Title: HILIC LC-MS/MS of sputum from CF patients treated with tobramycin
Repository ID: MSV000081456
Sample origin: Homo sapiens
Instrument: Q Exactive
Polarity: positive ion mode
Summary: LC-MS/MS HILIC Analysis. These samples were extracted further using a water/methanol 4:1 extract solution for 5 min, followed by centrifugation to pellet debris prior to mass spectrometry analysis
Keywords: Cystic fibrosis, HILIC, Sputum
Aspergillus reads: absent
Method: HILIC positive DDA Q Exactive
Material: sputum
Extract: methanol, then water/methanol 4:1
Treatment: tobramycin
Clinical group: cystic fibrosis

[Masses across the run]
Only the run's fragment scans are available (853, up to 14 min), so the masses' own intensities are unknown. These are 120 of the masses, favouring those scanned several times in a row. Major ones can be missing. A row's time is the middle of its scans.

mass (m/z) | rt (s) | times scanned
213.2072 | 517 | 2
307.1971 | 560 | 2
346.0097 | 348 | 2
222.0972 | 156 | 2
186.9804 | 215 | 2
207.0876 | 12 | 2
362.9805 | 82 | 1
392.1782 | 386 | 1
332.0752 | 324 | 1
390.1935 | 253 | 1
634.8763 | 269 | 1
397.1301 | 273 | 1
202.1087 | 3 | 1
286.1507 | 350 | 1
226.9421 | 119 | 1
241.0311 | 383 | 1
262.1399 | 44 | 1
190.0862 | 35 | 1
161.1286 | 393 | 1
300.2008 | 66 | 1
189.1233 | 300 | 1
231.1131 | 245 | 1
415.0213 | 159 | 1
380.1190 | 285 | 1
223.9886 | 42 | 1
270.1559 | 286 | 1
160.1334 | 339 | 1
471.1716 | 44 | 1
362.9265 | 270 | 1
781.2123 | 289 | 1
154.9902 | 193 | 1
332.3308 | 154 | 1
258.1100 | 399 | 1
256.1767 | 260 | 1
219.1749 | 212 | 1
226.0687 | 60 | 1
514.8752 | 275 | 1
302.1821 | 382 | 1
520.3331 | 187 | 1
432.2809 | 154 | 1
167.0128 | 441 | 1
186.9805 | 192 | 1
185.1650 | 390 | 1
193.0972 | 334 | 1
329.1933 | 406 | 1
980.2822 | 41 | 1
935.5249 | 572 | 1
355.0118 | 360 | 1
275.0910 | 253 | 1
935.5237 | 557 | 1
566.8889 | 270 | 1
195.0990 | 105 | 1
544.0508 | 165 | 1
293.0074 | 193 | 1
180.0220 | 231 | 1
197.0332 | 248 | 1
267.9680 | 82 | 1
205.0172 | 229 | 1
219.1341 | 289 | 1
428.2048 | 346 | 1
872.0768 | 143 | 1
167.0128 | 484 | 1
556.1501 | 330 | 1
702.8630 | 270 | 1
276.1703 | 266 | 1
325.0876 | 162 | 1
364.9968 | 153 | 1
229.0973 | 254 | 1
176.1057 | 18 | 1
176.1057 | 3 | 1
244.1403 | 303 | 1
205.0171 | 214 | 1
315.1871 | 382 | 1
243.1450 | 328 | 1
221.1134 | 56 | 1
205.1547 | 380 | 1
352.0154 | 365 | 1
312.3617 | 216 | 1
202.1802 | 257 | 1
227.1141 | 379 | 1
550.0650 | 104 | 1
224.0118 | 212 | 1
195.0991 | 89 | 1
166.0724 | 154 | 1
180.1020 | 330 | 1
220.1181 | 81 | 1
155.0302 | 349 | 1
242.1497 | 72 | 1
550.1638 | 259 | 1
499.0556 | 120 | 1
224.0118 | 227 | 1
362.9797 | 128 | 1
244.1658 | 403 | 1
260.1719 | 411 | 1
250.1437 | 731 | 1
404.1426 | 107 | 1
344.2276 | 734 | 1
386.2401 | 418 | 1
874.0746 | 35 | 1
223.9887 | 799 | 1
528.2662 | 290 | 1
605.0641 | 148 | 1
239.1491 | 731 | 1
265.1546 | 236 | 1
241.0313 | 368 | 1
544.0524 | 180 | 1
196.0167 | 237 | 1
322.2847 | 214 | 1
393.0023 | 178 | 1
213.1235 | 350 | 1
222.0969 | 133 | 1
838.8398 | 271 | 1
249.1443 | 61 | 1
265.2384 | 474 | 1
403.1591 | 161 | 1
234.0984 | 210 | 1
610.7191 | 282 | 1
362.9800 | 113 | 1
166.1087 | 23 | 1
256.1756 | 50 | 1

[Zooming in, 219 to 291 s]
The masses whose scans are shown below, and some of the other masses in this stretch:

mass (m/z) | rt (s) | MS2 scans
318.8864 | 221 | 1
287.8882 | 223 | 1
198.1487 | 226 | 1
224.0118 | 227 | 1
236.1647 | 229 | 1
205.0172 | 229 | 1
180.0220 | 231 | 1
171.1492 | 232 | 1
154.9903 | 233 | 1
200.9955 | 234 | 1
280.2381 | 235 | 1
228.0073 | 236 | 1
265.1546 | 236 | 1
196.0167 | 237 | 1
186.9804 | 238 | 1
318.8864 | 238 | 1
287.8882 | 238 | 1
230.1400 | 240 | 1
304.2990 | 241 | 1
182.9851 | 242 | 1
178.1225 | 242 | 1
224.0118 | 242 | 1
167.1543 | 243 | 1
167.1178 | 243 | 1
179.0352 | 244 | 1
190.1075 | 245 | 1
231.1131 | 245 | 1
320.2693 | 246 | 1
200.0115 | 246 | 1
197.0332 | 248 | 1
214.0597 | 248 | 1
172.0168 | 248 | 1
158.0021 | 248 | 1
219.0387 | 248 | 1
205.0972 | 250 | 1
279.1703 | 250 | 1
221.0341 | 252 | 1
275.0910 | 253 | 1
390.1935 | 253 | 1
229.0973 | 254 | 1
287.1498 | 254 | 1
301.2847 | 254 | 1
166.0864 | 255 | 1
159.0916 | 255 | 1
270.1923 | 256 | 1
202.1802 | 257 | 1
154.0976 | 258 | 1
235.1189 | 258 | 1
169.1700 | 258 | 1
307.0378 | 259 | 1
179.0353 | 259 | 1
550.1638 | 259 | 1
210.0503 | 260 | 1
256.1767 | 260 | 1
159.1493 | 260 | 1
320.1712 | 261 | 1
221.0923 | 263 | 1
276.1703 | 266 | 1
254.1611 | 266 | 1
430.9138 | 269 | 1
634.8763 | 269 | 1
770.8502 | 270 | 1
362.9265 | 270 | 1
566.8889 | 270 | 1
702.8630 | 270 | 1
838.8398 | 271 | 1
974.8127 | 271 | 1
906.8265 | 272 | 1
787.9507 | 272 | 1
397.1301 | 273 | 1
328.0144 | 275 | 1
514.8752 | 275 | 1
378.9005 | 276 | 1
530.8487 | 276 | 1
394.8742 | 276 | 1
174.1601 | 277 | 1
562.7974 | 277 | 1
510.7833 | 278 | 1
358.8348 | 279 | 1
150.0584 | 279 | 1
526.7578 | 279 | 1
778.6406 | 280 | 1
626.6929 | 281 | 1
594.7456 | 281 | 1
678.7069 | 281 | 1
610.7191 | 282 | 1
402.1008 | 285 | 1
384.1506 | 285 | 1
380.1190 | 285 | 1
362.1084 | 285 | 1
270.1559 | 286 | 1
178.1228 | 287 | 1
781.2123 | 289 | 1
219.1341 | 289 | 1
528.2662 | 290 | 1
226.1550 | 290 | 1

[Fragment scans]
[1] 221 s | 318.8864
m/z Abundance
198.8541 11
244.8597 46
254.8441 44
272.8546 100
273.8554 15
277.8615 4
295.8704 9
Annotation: Reads as inorganic or metal-containing ion. Estimated probability 0.80.

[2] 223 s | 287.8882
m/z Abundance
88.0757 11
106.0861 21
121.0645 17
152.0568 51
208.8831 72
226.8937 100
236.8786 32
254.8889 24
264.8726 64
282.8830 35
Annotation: Reads as inorganic or metal-containing ion. Estimated probability 0.80.

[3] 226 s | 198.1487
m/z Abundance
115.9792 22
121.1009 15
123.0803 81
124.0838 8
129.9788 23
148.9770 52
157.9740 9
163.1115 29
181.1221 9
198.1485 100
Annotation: The ion is C11H20NO2+. Estimated probability 0.97.
Fragment ions:
  121.1009 C9H13+
  123.0803 C8H11O+
  163.1115 C11H15O+
  181.1221 C11H17O2+
  198.1485 C11H20NO2+ precursor

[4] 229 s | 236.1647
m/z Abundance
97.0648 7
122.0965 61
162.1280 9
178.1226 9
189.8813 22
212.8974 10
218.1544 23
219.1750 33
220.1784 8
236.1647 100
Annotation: C14H22NO2+; most likely C14H21NO2 as [M+H]+. No structure assigned. Estimated probability 0.70.
Fragment ions:
  97.0648 C6H9O+
  122.0965 C8H12N+
  162.1280 C11H16N+
  178.1226 C11H16NO+
  218.1544 C14H20NO+
  236.1647 C14H22NO2+ precursor

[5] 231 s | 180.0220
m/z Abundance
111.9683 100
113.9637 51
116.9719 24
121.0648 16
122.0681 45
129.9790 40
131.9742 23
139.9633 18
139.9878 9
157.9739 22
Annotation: Reads as inorganic or metal-containing ion. Estimated probability 0.80.

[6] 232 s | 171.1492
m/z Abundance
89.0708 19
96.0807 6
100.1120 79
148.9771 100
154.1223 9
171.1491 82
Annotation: C9H19N2O+; most likely C9H18N2O as [M+H]+. No structure assigned.

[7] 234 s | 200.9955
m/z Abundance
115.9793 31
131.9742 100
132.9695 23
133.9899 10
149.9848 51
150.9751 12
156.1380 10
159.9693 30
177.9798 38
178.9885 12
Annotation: Reads as inorganic or metal-containing ion. Estimated probability 0.80.

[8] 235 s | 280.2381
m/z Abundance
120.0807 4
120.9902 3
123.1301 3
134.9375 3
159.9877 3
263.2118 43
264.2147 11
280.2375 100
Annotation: C16H30N3O+; most likely C16H29N3O as [M+H]+. No structure assigned. This scan alone may not settle the call. Estimated probability 0.80.
Fragment ions:
  120.0807 C8H10N+
  263.2118 C16H27N2O+
  280.2375 C16H30N3O+ precursor

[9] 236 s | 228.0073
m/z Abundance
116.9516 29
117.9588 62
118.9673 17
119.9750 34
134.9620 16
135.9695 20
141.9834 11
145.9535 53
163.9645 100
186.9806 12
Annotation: Reads as inorganic or metal-containing ion. Estimated probability 0.80.

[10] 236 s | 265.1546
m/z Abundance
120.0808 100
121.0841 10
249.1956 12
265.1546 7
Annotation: [M+H]+ of C14H20N2O3; a weak lead is Phenylalanylvaline, CC(C)C(NC(=O)C(N)Cc1ccccc1)C(=O)O or something close to it. Estimated probability 0.57. Class: Carboxylic acids and derivatives.
Fragment ions:
  120.0808 C8H10N+
  265.1546 C14H21N2O3+ precursor
Ranked candidates for C14H20N2O3 [M+H]+:
  43% Phenylalanylvaline, CC(C)C(NC(=O)C(N)Cc1ccccc1)C(=O)O
  57% not listed

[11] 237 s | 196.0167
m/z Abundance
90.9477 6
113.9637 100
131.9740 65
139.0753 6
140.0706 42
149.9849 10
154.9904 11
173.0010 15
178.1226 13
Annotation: Reads as inorganic or metal-containing ion. Estimated probability 0.80.

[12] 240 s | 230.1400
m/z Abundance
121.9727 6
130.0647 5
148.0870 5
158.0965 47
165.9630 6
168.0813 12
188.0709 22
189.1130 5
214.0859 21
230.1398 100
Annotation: Best ion formula, uncertain: C12H16N5+. This scan alone may not settle the call.

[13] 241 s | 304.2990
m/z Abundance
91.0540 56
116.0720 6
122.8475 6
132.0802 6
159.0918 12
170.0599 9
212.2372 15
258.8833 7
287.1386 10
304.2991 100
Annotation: [M]+ of C21H38N; a weak lead is Benzododecinium, CCCCCCCCCCCC[N+](C)(C)Cc1ccccc1 or something close to it. Estimated probability 0.56.
Fragment ions:
  91.0540 C7H7+
  212.2372 C14H30N+
  304.2991 C21H38N+ precursor

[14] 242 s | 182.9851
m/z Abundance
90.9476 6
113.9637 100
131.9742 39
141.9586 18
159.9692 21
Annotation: Reads as inorganic or metal-containing ion. Estimated probability 0.80.

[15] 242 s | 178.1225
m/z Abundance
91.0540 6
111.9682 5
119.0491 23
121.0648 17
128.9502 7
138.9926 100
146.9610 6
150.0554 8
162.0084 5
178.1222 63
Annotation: Best ion formula, uncertain: C11H16NO+.

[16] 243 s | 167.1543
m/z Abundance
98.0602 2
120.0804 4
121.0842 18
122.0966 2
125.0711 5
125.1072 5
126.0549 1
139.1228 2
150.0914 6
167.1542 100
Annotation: The ion is C10H19N2+. This scan alone may not settle the call.

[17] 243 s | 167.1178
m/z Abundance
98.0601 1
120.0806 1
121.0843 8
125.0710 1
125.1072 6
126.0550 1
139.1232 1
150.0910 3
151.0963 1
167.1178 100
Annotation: The ion is C9H15N2O+. Estimated probability 1.00.
Fragment ions:
  98.0601 C5H8NO+
  120.0806 C8H10N+
  125.0710 C6H9N2O+
  125.1072 C7H13N2+
  139.1232 C8H15N2+
  150.0910 C9H12NO+
  167.1178 C9H15N2O+ precursor

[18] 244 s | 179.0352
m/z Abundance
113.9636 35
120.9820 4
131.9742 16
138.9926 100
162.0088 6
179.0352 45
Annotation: Reads as iron adduct ion (FeC3H13N3O2+). Estimated probability 0.83.

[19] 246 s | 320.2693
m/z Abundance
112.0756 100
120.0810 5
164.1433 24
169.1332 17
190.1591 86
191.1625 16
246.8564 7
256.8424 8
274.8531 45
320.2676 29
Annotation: By mass alone: 169.1332 C9H17N2O+, 164.1433 C11H18N+, 120.0810 C8H10N+, 112.0756 C6H10NO+.

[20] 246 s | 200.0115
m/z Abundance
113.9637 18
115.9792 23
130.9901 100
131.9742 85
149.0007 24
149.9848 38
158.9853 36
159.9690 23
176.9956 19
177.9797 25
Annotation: Reads as iron adduct ion (FeC5H10N3O2+). Estimated probability 0.93.

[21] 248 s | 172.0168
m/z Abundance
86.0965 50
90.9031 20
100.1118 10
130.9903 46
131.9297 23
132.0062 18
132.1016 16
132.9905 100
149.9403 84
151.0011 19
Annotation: Not annotated.

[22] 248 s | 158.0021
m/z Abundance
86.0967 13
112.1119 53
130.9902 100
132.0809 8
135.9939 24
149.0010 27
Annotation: Mass differences fit HCN to 130.9902.

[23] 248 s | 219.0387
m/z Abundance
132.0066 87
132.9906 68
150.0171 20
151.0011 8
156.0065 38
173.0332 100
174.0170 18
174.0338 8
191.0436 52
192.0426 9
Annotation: Mass differences fit CO to 191.0436, CH3NO to 174.0170, CH2O2 to 173.0332.

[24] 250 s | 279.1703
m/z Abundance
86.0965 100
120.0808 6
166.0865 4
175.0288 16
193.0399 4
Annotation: [M+H]+ of C15H22N2O3; a weak lead is H-Leu-Phe-OH, CC(C)CC(N)C(=O)NC(Cc1ccccc1)C(=O)O or something close to it. Estimated probability 0.50. Class: Carboxylic acids and derivatives.
Fragment ions:
  86.0965 C5H12N+
  120.0808 C8H10N+
  166.0865 C9H12NO2+

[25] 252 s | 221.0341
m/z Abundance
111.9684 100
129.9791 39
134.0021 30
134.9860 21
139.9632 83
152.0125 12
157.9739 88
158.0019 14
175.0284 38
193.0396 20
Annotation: Mass differences fit CO to 193.0396, CH2O2 to 175.0284.

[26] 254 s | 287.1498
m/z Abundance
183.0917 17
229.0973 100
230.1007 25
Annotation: Tentative formulas, best first: C15H19N4O2+ 0.49.

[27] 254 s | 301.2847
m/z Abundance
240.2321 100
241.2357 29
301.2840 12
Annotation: The ion is C17H37N2O2+. Estimated probability 1.00.
Fragment ions:
  240.2321 C15H30NO+
  301.2840 C17H37N2O2+ precursor
Ranked candidates for C17H36N2O2 [M+H]+:
  24% lauramidopropyl dimethylamine oxide, CCCCCCCCCCCC(=O)NCCC[N+](C)(C)[O-]
  76% not listed

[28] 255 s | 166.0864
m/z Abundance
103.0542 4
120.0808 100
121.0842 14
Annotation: [M+H]+ of Phenylalanine (C9H11NO2); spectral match. C(N)(Cc1ccccc1)C(=O)O No standard was run, so an isomer is possible.
Fragment ions:
  103.0542 C8H7+
  120.0808 C8H10N+

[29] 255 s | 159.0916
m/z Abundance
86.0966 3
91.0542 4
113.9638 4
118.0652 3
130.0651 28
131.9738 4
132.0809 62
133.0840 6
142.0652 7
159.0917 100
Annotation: C10H11N2+; most likely C10H10N2 as [M+H]+. No structure assigned. Estimated probability 0.78.
Fragment ions:
  91.0542 C7H7+
  118.0652 C8H8N+
  130.0651 C9H8N+
  132.0809 C9H10N+
  142.0652 C10H8N+
  159.0917 C10H11N2+ precursor
Ranked candidates for C10H10N2 [M+H]+:
  14% 1,2,3,4-tetrahydropyrrolo[2,3-b]indole, c1ccc2c3c([nH]c2c1)NCC3
  86% not listed

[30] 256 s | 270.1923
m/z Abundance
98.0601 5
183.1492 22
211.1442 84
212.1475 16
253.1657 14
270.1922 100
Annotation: [M+H]+ of C12H23N5O2; a weak lead is cyclo(L-Leu-Arg), CC(C)CC1NC(=O)C(CCCNC(=N)N)NC1=O or something close to it. Estimated probability 0.51.
Fragment ions:
  98.0601 C5H8NO+
  183.1492 C10H19N2O+
  211.1442 C11H19N2O2+
  253.1657 C12H21N4O2+
  270.1922 C12H24N5O2+ precursor
Ranked candidates for C12H23N5O2 [M+H]+:
  36% cyclo(L-Leu-Arg), CC(C)CC1NC(=O)C(CCCNC(=N)N)NC1=O
  8% CCC(C)C1NC(=O)C(CCCNC(=N)N)NC1=O (in silico)
  56% not listed

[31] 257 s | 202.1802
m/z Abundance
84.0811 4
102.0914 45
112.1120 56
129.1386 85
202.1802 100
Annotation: The ion is C11H24NO2+. Estimated probability 0.97.
Fragment ions:
  84.0811 C5H10N+
  102.0914 C5H12NO+
  112.1120 C7H14N+
  202.1802 C11H24NO2+ precursor
Ranked candidates for C11H23NO2 [M+H]+:
  42% 4-Hydroxy-1-(2-hydroxyethyl)-2,2,6,6-tetramethylpiperidine, CC1(C)CC(O)CC(C)(C)N1CCO
  58% not listed

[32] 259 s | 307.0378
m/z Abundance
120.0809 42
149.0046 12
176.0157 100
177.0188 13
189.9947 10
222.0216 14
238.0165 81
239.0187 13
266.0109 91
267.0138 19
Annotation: No annotation.

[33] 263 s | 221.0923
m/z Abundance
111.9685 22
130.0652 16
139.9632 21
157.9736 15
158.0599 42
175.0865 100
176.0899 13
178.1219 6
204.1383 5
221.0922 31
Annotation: C11H13N2O3+; most likely C11H12N2O3 as [M+H]+. No structure assigned. Estimated probability 0.93.
Fragment ions:
  130.0652 C9H8N+
  158.0599 C10H8NO+
  175.0865 C10H11N2O+
  221.0922 C11H13N2O3+ precursor
Ranked candidates for C11H12N2O3 [M+H]+:
  47% Oxindolylalanine, NC(CC1C(=O)Nc2ccccc21)C(=O)O
  53% not listed

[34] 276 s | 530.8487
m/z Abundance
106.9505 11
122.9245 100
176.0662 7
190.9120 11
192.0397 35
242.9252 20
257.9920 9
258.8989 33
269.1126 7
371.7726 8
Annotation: Reads as inorganic or metal-containing ion. Estimated probability 0.80.

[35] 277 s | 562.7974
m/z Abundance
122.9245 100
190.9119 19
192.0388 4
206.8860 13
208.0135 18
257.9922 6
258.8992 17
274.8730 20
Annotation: Reads as inorganic or metal-containing ion. Estimated probability 0.80.

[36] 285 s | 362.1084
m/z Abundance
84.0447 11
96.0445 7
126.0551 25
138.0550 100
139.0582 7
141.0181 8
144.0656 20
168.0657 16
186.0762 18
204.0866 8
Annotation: The ion is C14H20NO10+. Estimated probability 1.00.
Fragment ions:
  84.0447 C4H6NO+
  96.0445 C5H6NO+
  126.0551 C6H8NO2+
  138.0550 C7H8NO2+
  141.0181 C6H5O4+
  144.0656 C6H10NO3+
  168.0657 C8H10NO3+
  186.0762 C8H12NO4+
  204.0866 C8H14NO5+

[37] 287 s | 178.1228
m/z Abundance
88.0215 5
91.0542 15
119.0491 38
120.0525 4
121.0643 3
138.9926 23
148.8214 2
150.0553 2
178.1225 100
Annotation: The ion is C11H16NO+. Estimated probability 0.94.
Fragment ions:
  91.0542 C7H7+
  119.0491 C8H7O+
  121.0643 C8H9O+
  178.1225 C11H16NO+ precursor

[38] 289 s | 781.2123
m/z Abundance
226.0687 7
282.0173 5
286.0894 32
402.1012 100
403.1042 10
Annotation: The ion is C28H42N2NaO22+. Estimated probability 0.97. Class: Organooxygen compounds.
Fragment ions:
  226.0687 C8H13NNaO5+
  286.0894 C10H17NNaO7+
  402.1012 C14H21NNaO11+

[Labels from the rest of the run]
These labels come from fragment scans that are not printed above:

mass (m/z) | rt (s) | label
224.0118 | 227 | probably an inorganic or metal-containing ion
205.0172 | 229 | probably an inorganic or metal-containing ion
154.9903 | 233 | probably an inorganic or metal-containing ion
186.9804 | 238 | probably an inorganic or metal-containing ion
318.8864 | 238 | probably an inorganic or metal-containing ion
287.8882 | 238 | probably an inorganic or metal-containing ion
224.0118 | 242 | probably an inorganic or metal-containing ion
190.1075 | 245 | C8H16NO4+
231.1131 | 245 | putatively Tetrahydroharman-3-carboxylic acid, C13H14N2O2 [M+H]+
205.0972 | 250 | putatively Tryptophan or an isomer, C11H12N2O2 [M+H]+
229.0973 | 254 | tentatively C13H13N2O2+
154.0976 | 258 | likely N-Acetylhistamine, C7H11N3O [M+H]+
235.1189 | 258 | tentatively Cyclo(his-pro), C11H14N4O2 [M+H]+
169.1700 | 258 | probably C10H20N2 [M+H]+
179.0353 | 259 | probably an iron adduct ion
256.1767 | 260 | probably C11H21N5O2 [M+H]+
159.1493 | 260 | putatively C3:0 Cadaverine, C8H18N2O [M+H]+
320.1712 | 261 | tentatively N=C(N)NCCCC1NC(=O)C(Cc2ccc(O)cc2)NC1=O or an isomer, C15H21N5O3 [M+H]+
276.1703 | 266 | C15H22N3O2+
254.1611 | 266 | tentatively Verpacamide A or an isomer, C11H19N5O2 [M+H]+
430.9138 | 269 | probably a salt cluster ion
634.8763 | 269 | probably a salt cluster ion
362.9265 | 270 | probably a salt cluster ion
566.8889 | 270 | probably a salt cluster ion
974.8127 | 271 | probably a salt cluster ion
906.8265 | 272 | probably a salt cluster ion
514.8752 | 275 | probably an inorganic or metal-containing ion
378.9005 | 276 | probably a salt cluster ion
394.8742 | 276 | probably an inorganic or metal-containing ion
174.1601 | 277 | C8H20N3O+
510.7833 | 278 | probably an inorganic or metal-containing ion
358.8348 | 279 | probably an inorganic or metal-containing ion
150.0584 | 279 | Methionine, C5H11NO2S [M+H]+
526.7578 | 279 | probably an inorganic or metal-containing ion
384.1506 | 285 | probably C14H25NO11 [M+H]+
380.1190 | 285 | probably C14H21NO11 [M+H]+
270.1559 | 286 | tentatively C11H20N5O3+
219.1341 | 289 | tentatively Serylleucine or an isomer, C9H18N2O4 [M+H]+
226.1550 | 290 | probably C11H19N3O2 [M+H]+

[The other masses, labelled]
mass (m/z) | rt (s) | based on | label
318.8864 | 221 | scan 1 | probably an inorganic or metal-containing ion
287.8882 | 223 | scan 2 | probably an inorganic or metal-containing ion
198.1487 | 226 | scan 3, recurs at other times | C11H20NO2+ (perhaps background, or a peak's tail)
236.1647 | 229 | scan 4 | probably C14H21NO2 [M+H]+
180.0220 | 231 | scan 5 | probably an inorganic or metal-containing ion
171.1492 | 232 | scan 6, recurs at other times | probably C9H18N2O [M+H]+ (perhaps background, or a peak's tail)
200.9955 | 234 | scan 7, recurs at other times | probably an inorganic or metal-containing ion (perhaps background, or a peak's tail)
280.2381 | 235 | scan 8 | probably C16H29N3O [M+H]+
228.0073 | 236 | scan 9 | probably an inorganic or metal-containing ion
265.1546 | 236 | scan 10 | tentatively Phenylalanylvaline or an isomer, C14H20N2O3 [M+H]+
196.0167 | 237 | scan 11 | probably an inorganic or metal-containing ion
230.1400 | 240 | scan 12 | tentatively C12H16N5+
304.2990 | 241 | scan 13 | tentatively Benzododecinium or an isomer, C21H38N [M]+, usually a lab contaminant
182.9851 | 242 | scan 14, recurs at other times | probably an inorganic or metal-containing ion (perhaps background, or a peak's tail)
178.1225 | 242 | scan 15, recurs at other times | tentatively C11H16NO+ (perhaps background, or a peak's tail)
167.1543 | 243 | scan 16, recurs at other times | probably C10H19N2+ (perhaps background, or a peak's tail)
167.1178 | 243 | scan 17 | C9H15N2O+
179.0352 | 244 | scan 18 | probably an iron adduct ion
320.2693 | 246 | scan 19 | unassigned
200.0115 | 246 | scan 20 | probably an iron adduct ion
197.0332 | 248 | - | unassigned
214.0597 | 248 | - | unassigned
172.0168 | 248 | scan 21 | unassigned
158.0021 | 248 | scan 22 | unassigned
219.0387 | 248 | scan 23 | unassigned
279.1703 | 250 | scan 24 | tentatively H-Leu-Phe-OH or an isomer, C15H22N2O3 [M+H]+
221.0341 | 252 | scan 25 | unassigned
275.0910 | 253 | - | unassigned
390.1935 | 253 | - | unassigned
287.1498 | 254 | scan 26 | unassigned
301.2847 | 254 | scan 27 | C17H37N2O2+
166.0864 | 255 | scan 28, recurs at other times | putatively Phenylalanine, C9H11NO2 [M+H]+ (perhaps background, or a peak's tail)
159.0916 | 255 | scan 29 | probably C10H10N2 [M+H]+
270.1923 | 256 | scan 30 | tentatively cyclo(L-Leu-Arg) or an isomer, C12H23N5O2 [M+H]+
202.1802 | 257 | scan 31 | C11H24NO2+
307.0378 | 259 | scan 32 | unassigned
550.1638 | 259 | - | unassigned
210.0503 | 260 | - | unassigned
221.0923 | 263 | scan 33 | probably C11H12N2O3 [M+H]+
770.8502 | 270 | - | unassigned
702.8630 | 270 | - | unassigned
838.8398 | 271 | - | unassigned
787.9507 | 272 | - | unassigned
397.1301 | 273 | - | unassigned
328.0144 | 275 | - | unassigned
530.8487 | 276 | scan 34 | probably an inorganic or metal-containing ion
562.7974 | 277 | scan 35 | probably an inorganic or metal-containing ion
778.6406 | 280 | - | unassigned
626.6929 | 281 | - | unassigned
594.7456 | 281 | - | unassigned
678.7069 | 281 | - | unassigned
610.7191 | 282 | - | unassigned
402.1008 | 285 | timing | probably [M+Na]+ of the molecule that gives 380.1190 (C14H21NO11)
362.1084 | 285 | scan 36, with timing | probably [M+H-H2O]+ of the molecule that gives 380.1190 (C14H21NO11)
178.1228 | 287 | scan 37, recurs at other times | C11H16NO+ (perhaps background, or a peak's tail)
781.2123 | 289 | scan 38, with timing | probably [2M+Na]+ of the molecule that gives 380.1190 (C14H21NO11)
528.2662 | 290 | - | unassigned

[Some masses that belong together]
- At 285 s, 4 masses probably come from one molecule, C14H21NO11: 380.1190 [M+H]+, 402.1008 [M+Na]+, 362.1084 [M+H-H2O]+ and 781.2123 [2M+Na]+.